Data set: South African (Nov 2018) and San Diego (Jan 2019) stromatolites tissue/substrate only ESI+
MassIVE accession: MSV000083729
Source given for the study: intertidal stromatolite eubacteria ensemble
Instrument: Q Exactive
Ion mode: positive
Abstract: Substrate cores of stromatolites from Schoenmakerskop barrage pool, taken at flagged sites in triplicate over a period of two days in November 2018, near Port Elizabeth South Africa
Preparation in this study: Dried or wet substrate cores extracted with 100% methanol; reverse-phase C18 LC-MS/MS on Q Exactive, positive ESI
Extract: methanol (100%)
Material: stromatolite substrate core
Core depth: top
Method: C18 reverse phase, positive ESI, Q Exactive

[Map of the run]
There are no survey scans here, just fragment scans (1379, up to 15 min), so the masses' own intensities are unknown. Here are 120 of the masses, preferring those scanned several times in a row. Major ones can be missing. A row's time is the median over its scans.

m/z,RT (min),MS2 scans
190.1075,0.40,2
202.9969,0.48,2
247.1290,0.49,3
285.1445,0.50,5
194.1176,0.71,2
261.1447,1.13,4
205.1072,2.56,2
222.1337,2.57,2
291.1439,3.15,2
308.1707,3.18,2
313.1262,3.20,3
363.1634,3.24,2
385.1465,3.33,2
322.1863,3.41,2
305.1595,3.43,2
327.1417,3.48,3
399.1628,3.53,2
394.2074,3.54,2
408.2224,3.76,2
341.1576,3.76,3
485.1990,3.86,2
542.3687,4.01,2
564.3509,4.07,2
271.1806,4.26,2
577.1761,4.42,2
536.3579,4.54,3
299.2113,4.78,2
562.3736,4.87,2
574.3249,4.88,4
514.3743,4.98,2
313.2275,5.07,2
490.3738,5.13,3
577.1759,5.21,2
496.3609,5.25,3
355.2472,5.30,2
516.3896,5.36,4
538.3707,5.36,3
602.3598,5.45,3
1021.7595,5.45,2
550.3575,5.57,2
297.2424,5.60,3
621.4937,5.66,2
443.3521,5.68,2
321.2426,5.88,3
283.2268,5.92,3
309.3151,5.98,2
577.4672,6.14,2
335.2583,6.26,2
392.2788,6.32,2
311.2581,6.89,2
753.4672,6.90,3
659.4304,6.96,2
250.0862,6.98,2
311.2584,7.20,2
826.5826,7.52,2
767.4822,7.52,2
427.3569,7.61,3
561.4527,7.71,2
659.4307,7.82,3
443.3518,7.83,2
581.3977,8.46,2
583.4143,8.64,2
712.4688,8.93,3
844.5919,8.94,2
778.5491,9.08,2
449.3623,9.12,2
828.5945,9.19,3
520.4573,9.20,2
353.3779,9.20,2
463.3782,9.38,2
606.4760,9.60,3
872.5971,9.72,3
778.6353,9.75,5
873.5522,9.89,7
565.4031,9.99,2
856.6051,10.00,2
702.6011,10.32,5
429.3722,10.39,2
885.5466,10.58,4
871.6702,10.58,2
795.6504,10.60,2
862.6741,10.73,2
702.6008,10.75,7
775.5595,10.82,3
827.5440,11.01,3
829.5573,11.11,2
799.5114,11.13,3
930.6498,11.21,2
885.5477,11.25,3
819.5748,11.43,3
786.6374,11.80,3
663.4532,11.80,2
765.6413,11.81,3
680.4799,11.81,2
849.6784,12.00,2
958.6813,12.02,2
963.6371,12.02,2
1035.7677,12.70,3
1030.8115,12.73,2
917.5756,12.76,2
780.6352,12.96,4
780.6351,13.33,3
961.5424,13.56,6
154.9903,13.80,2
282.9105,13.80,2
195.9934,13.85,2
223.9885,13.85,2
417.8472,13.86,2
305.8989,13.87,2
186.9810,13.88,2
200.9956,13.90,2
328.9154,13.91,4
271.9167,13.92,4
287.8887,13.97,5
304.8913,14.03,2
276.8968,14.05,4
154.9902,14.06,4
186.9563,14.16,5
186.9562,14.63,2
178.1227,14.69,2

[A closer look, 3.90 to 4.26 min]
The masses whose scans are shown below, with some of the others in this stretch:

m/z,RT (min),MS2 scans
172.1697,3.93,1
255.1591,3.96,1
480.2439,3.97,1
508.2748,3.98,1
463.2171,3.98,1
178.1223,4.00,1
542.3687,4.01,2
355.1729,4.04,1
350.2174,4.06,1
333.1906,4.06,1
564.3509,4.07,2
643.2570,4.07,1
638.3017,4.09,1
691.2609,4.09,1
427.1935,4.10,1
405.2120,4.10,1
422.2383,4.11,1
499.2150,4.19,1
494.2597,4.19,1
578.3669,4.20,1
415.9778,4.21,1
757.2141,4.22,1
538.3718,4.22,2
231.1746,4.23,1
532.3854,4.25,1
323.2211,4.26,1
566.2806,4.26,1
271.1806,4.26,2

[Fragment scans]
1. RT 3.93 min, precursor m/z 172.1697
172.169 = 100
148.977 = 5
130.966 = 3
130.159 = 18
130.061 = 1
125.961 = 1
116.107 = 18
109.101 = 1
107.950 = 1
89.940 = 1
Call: C10H22NO+; most likely C10H21NO as [M+H]+. No structure assigned. Likely class: Carboxylic acids and derivatives.
Peak formulas, by exact mass:
- 116.107 = C6H14NO+ loss of C4H8
- 130.159 = C8H20N+ loss of C2H2O
- 172.169 = C10H22NO+ precursor
Candidates for C10H21NO [M+H]+, with the chance of each:
- N,N-Dibutylacetamide, CCCCN(CCCC)C(C)=O (17%)
- none of these (83%)

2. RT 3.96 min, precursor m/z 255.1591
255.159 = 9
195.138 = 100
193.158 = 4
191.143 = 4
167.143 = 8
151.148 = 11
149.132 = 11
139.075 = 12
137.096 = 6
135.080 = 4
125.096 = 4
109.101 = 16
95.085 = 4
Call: The ion is C14H23O4+.
Peak formulas, by exact mass:
- 95.085 = C7H11+ loss of C7H12O4
- 109.101 = C8H13+ loss of C6H10O4
- 137.096 = C9H13O+ loss of C5H10O3
- 139.075 = C8H11O2+ loss of C6H12O2
- 149.132 = C11H17+ loss of C3H6O4
- 151.148 = C11H19+ loss of C3H4O4
- 167.143 = C11H19O+ loss of C3H4O3
- 191.143 = C13H19O+ loss of CH2O2 + H2O
- 195.138 = C12H19O2+ loss of C2H4O2
- 255.159 = C14H23O4+ precursor

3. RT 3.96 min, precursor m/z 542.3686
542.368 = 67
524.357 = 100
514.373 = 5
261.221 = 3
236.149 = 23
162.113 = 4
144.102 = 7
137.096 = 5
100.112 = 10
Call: Best ion formula, uncertain: C29H52NO8+.
Peak formulas, by exact mass:
- 100.112 = C6H14N+
- 137.096 = C9H13O+
- 144.102 = C7H14NO2+
- 162.113 = C7H16NO3+
- 236.149 = C10H22NO5+
- 514.373 = C28H52NO7+ loss of CO
- 524.357 = C29H50NO7+ loss of H2O
- 542.368 = C29H52NO8+ precursor

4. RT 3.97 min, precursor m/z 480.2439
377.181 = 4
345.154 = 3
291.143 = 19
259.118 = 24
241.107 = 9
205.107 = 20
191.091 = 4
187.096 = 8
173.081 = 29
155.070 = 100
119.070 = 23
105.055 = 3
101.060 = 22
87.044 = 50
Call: C21H38NO11+; most likely C21H34O11 as [M+NH4]+. No structure assigned. Likely class: Carboxylic acids and derivatives.
Peak formulas, by exact mass:
- 87.044 = C4H7O2+
- 101.060 = C5H9O2+
- 119.070 = C5H11O3+
- 155.070 = C8H11O3+
- 173.081 = C8H13O4+
- 187.096 = C9H15O4+
- 205.107 = C9H17O5+
- 241.107 = C12H17O5+
- 259.118 = C12H19O6+
- 291.143 = C13H23O7+ loss of C8H15NO4
Candidates for C21H34O11 [M+NH4]+, with the chance of each:
- COC(=O)CC(C)OC(=O)CC(C)OC(=O)CC(C)OC(=O)CC(C)OC(=O)CC(C)O (in silico) (18%)
- none of these (82%)

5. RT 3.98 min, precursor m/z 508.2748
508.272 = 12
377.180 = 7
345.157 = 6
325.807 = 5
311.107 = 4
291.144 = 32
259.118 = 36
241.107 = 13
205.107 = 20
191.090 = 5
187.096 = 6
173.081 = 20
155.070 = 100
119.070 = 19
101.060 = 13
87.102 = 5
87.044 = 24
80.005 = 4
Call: C23H42NO11+; most likely C23H38O11 as [M+NH4]+. No structure assigned. Likely class: Carboxylic acids and derivatives.
Peak formulas, by exact mass:
- 87.044 = C4H7O2+
- 101.060 = C5H9O2+
- 119.070 = C5H11O3+
- 155.070 = C8H11O3+
- 173.081 = C8H13O4+
- 187.096 = C9H15O4+
- 205.107 = C9H17O5+
- 241.107 = C12H17O5+
- 259.118 = C12H19O6+
- 291.144 = C13H23O7+
- 377.180 = C17H29O9+ loss of C6H13NO2
- 508.272 = C23H42NO11+ precursor

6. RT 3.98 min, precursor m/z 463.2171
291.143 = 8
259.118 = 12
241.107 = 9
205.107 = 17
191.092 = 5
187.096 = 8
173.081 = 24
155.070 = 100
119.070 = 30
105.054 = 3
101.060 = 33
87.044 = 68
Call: Elutes with scan 4, and the two masses fit one molecule, C21H34O11, as [M+NH4]+ there and [M+H]+ here. So this ion is probably C21H35O11+.
Peak formulas, by exact mass:
- 87.044 = C4H7O2+
- 101.060 = C5H9O2+
- 119.070 = C5H11O3+
- 155.070 = C8H11O3+
- 173.081 = C8H13O4+
- 187.096 = C9H15O4+
- 191.092 = C8H15O5+
- 205.107 = C9H17O5+
- 241.107 = C12H17O5+
- 259.118 = C12H19O6+
- 291.143 = C13H23O7+ loss of C8H12O4

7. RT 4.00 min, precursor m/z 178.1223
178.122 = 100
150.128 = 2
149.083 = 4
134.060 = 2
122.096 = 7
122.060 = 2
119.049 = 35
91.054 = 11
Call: The ion is C11H16NO+.
Peak formulas, by exact mass:
- 91.054 = C7H7+ loss of C4H9NO
- 119.049 = C8H7O+ loss of C3H9N
- 122.060 = C7H8NO+ loss of C4H8
- 122.096 = C8H12N+ loss of C3H4O
- 134.060 = C8H8NO+ loss of C3H8
- 149.083 = C9H11NO+•
- 150.128 = C10H16N+ loss of CO
- 178.122 = C11H16NO+ precursor
Candidates for C11H16NO [M]+, with the chance of each:
- [(E)-2-(4-hydroxyphenyl)ethenyl]-trimethylazanium, C[N+](C)(C)C=Cc1ccc(O)cc1 (12%)
- trimethyl(phenacyl)azanium, C[N+](C)(C)CC(=O)c1ccccc1 (10%)
- trimethyl-(4-methylbenzoyl)azanium, Cc1ccc(C(=O)[N+](C)(C)C)cc1 (6%)
- (2-formylphenyl)methyl-trimethylazanium, C[N+](C)(C)Cc1ccccc1C=O (5%)
- none of these (67%)

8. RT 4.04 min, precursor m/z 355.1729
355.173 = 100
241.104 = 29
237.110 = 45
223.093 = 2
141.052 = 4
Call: C16H28NaO7+; most likely C16H28O7 as [M+Na]+. No structure assigned.
Peak formulas, by exact mass:
- 141.052 = C5H10NaO3+
- 223.093 = C10H16NaO4+ loss of C6H12O3
- 237.110 = C11H18NaO4+ loss of C5H10O3
- 241.104 = C10H18NaO5+ loss of C6H10O2
- 355.173 = C16H28NaO7+ precursor
Candidates for C16H28O7 [M+Na]+, with the chance of each:
- COC(=O)C(OC(=O)C(OC(=O)C(O)C(C)C)C(C)C)C(C)C (9%)
- CCCCC(O)C(=O)OC(=O)C(CCC)OC(=O)C(O)C(C)C (3%)
- none of these (88%)

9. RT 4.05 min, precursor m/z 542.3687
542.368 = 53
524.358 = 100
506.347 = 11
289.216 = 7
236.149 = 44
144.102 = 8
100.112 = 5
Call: Best ion formula, uncertain: C29H52NO8+.
Peak formulas, by exact mass:
- 100.112 = C6H14N+
- 144.102 = C7H14NO2+
- 236.149 = C10H22NO5+
- 289.216 = C19H29O2+
- 506.347 = C29H48NO6+ loss of 2 H2O
- 524.358 = C29H50NO7+ loss of H2O
- 542.368 = C29H52NO8+ precursor

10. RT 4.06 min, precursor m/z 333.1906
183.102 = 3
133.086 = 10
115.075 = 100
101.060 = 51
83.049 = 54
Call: Elutes with scan 8, and together they fit one molecule, C16H28O7, as [M+Na]+ there and [M+H]+ here. The ion is then C16H29O7+.
Peak formulas, by exact mass:
- 83.049 = C5H7O+
- 101.060 = C5H9O2+
- 115.075 = C6H11O2+
- 133.086 = C6H13O3+

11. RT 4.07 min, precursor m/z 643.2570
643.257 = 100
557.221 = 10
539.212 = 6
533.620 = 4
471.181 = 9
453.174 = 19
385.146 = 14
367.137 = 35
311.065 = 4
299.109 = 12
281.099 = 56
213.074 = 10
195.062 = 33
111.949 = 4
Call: [M+Na]+ of C28H44O15, probably CC(O)CC(=O)OC(C)CC(=O)OC(C)CC(=O)OC(C)CC(=O)OC(C)CC(=O)OC(C)CC(=O)OC(C)CC(=O)O. Likely class: Carboxylic acids and derivatives.
Peak formulas, by exact mass:
- 195.062 = C8H12NaO4+
- 213.074 = C8H14NaO5+
- 281.099 = C12H18NaO6+
- 299.109 = C12H20NaO7+
- 385.146 = C16H26NaO9+
- 471.181 = C20H32NaO11+ loss of C8H12O4
- 643.257 = C28H44NaO15+ precursor
Candidates for C28H44O15 [M+Na]+, with the chance of each:
- CC(O)CC(=O)OC(C)CC(=O)OC(C)CC(=O)OC(C)CC(=O)OC(C)CC(=O)OC(C)CC(=O)OC(C)CC(=O)O (79%)
- none of these (21%)

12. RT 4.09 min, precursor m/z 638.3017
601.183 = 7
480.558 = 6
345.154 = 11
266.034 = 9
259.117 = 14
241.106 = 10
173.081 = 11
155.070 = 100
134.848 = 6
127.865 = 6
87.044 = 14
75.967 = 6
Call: Appears at about the same time as scan 11, and together they fit one molecule, C28H44O15, as [M+Na]+ there and [M+NH4]+ here. [M+NH4]+ of C28H44O15, probably CC(O)CC(=O)OC(C)CC(=O)OC(C)CC(=O)OC(C)CC(=O)OC(C)CC(=O)OC(C)CC(=O)OC(C)CC(=O)O. Likely class: Carboxylic acids and derivatives.
Peak formulas, by exact mass:
- 87.044 = C4H7O2+
- 155.070 = C8H11O3+
- 173.081 = C8H13O4+
- 241.106 = C12H17O5+
- 259.117 = C12H19O6+
- 345.154 = C16H25O8+
Candidates for C28H44O15 [M+NH4]+, with the chance of each:
- CC(O)CC(=O)OC(C)CC(=O)OC(C)CC(=O)OC(C)CC(=O)OC(C)CC(=O)OC(C)CC(=O)OC(C)CC(=O)O (73%)
- none of these (27%)

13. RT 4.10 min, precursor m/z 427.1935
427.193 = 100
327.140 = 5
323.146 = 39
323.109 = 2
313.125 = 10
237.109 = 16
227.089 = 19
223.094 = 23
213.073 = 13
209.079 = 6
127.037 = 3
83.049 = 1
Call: C19H32NaO9+; most likely C19H32O9 as [M+Na]+. No structure assigned.
Peak formulas, by exact mass:
- 127.037 = C4H8NaO3+
- 209.079 = C9H14NaO4+
- 213.073 = C8H14NaO5+
- 223.094 = C10H16NaO4+
- 227.089 = C9H16NaO5+
- 237.109 = C11H18NaO4+ loss of C8H14O5
- 313.125 = C13H22NaO7+ loss of C6H10O2
- 323.109 = C14H20NaO7+ loss of C5H12O2
- 323.146 = C15H24NaO6+ loss of C4H8O3
- 327.140 = C14H24NaO7+ loss of C5H8O2
- 427.193 = C19H32NaO9+ precursor

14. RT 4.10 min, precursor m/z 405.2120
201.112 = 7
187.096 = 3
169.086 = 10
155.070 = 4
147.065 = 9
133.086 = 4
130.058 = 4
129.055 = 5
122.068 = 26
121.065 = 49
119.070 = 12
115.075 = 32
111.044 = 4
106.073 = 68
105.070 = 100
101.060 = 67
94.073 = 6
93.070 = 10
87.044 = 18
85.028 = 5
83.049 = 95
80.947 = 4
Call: Elutes with scan 13, and together they fit one molecule, C19H32O9, as [M+Na]+ there and [M+H]+ here. The ion is then C19H33O9+.
Peak formulas, by exact mass:
- 83.049 = C5H7O+
- 85.028 = C4H5O2+
- 87.044 = C4H7O2+
- 93.070 = C7H9+
- 101.060 = C5H9O2+
- 105.070 = C8H9+
- 111.044 = C6H7O2+
- 115.075 = C6H11O2+
- 119.070 = C5H11O3+
- 121.065 = C8H9O+
- 129.055 = C6H9O3+
- 147.065 = C6H11O4+
- 169.086 = C9H13O3+
- 201.112 = C10H17O4+

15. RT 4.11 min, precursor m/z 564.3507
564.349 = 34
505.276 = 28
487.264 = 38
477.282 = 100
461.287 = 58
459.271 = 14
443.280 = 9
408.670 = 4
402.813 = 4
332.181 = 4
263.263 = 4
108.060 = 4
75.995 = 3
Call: Neutral losses: C3H9N to 505.276. Formula candidates: C29H51NNaO8+, score 0.14. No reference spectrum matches.

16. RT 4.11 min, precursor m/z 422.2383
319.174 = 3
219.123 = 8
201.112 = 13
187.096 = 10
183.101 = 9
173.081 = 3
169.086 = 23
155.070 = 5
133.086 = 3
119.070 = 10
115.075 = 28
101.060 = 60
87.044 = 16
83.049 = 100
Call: Appears at about the same time as scan 13, and together they fit one molecule, C19H32O9, as [M+Na]+ there and [M+NH4]+ here. The ion is then C19H36NO9+.
Peak formulas, by exact mass:
- 83.049 = C5H7O+
- 87.044 = C4H7O2+
- 101.060 = C5H9O2+
- 115.075 = C6H11O2+
- 119.070 = C5H11O3+
- 155.070 = C8H11O3+
- 169.086 = C9H13O3+
- 183.101 = C10H15O3+
- 187.096 = C9H15O4+
- 201.112 = C10H17O4+
- 219.123 = C10H19O5+

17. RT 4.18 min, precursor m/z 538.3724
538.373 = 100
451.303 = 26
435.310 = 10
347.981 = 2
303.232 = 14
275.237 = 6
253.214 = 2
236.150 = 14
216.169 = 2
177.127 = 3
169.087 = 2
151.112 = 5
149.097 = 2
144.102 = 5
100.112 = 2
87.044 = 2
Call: Formula candidates: C30H52NO7+, score 0.55. The first would be C30H51NO7 as [M+H]+. Assuming C30H52NO7+: assigned product ions: 451.303 C26H43O6+, 435.310 C26H43O5+, 303.232 C20H31O2+, 275.237 C19H31O+, 236.150 C10H22NO5+, 177.127 C12H17O+, 151.112 C10H15O+, 149.097 C10H13O+, 144.102 C7H14NO2+, 100.112 C6H14N+, 87.044 C4H7O2+. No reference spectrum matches.

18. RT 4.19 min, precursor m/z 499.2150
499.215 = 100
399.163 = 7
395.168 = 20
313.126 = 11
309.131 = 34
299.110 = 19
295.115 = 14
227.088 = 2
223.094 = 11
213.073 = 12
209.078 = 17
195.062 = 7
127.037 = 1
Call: C22H36NaO11+; most likely C22H36O11 as [M+Na]+. No structure assigned.
Peak formulas, by exact mass:
- 127.037 = C4H8NaO3+
- 195.062 = C8H12NaO4+
- 209.078 = C9H14NaO4+
- 213.073 = C8H14NaO5+
- 223.094 = C10H16NaO4+
- 227.088 = C9H16NaO5+
- 295.115 = C13H20NaO6+
- 299.110 = C12H20NaO7+
- 309.131 = C14H22NaO6+ loss of C8H14O5
- 313.126 = C13H22NaO7+ loss of C9H14O4
- 395.168 = C18H28NaO8+ loss of C4H8O3
- 399.163 = C17H28NaO9+ loss of C5H8O2
- 499.215 = C22H36NaO11+ precursor

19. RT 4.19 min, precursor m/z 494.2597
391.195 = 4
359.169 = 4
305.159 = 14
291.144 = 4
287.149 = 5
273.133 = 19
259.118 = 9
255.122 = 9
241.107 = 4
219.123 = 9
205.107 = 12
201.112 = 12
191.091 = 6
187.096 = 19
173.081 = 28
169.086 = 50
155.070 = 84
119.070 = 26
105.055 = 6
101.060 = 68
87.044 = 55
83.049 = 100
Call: Elutes with scan 18, and the two masses fit one molecule, C22H36O11, as [M+Na]+ there and [M+NH4]+ here. That would make the ion C22H40NO11+.
Peak formulas, by exact mass:
- 83.049 = C5H7O+
- 87.044 = C4H7O2+
- 101.060 = C5H9O2+
- 105.055 = C4H9O3+
- 119.070 = C5H11O3+
- 155.070 = C8H11O3+
- 169.086 = C9H13O3+
- 173.081 = C8H13O4+
- 187.096 = C9H15O4+
- 191.091 = C8H15O5+
- 201.112 = C10H17O4+
- 205.107 = C9H17O5+
- 219.123 = C10H19O5+
- 241.107 = C12H17O5+
- 255.122 = C13H19O5+
- 259.118 = C12H19O6+
- 273.133 = C13H21O6+
- 287.149 = C14H23O6+
- 291.144 = C13H23O7+
- 305.159 = C14H25O7+ loss of C8H15NO4
- 391.195 = C18H31O9+ loss of C4H9NO2

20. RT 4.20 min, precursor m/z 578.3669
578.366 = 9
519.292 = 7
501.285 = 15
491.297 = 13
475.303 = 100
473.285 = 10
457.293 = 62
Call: Formula candidates: C30H53NNaO8+, score 0.35. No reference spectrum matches.

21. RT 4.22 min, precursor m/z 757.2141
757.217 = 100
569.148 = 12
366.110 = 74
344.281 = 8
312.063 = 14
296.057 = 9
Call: Formula candidates: C28H41N2O22+, score 0.09. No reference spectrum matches.

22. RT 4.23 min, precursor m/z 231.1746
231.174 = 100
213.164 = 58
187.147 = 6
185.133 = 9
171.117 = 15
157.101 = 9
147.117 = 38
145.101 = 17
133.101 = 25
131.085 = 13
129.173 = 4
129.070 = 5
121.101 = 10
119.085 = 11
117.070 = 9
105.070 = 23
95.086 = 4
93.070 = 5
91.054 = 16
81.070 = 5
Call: The ion is C16H23O+.
Peak formulas, by exact mass:
- 81.070 = C6H9+ loss of C10H14O
- 91.054 = C7H7+ loss of C9H16O
- 93.070 = C7H9+ loss of C9H14O
- 95.086 = C7H11+ loss of C9H12O
- 105.070 = C8H9+ loss of C8H14O
- 117.070 = C9H9+ loss of C7H14O
- 119.085 = C9H11+ loss of C7H12O
- 121.101 = C9H13+ loss of C7H10O
- 129.070 = C10H9+ loss of C6H14O
- 131.085 = C10H11+ loss of C6H12O
- 133.101 = C10H13+ loss of C6H10O
- 145.101 = C11H13+ loss of C5H10O
- 147.117 = C11H15+ loss of C5H8O
- 157.101 = C12H13+ loss of C4H10O
- 171.117 = C13H15+ loss of C3H8O
- 185.133 = C14H17+ loss of C2H6O
- 187.147 = C14H19+ loss of C2H4O
- 213.164 = C16H21+ loss of H2O
- 231.174 = C16H23O+ precursor

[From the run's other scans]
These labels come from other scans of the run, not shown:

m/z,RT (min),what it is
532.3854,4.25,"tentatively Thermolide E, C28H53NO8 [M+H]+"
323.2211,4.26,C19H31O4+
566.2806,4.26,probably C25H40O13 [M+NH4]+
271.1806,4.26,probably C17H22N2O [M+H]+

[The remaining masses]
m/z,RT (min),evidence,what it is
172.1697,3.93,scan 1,probably C10H21NO [M+H]+
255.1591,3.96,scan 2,C14H23O4+
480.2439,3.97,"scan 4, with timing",probably [M+NH4]+ of the molecule that gives 463.2171 (C21H34O11)
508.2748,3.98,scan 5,probably C23H38O11 [M+NH4]+
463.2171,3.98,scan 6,probably C21H34O11 [M+H]+
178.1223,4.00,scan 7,C11H16NO+
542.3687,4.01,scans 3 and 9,tentatively C29H52NO8+
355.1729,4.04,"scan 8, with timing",probably [M+Na]+ of the molecule that gives 333.1906 (C16H28O7)
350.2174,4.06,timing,probably [M+NH4]+ of the molecule that gives 333.1906 (C16H28O7)
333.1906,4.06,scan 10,probably C16H28O7 [M+H]+
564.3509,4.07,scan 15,unknown
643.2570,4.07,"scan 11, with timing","probably [M+Na]+ of the molecule that gives 638.3017 (C28H44O15), usually a lab contaminant"
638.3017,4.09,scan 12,"likely CC(O)CC(=O)OC(C)CC(=O)OC(C)CC(=O)OC(C)CC(=O)OC(C)CC(=O)OC(C)CC(=O)OC(C)CC(=O)O, C28H44O15 [M+NH4]+, usually a lab contaminant"
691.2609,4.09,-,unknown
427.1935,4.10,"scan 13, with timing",probably [M+Na]+ of the molecule that gives 405.2120 (C19H32O9)
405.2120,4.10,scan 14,probably C19H32O9 [M+H]+
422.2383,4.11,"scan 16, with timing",probably [M+NH4]+ of the molecule that gives 405.2120 (C19H32O9)
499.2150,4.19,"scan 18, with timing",probably [M+Na]+ of the molecule that gives 494.2597 (C22H36O11)
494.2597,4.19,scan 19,probably C22H36O11 [M+NH4]+
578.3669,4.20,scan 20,unknown
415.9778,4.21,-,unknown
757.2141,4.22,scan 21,unknown
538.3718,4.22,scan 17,unknown
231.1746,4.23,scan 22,C16H23O+

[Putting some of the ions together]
- At 3.98 min, 2 masses probably come from one molecule, C21H34O11: 463.2171 [M+H]+ and 480.2439 [M+NH4]+.
- At 4.06 min, 3 masses probably come from one molecule, C16H28O7: 333.1906 [M+H]+, 355.1729 [M+Na]+ and 350.2174 [M+NH4]+.
- At 4.09 min, 2 masses probably come from one molecule, likely CC(O)CC(=O)OC(C)CC(=O)OC(C)CC(=O)OC(C)CC(=O)OC(C)CC(=O)OC(C)CC(=O)OC(C)CC(=O)O (C28H44O15), usually a lab contaminant: 638.3017 [M+NH4]+ and 643.2570 [M+Na]+.
- At 4.10 min, 3 masses probably come from one molecule, C19H32O9: 405.2120 [M+H]+, 427.1935 [M+Na]+ and 422.2383 [M+NH4]+.
- At 4.19 min, 2 masses probably come from one molecule, C22H36O11: 494.2597 [M+NH4]+ and 499.2150 [M+Na]+.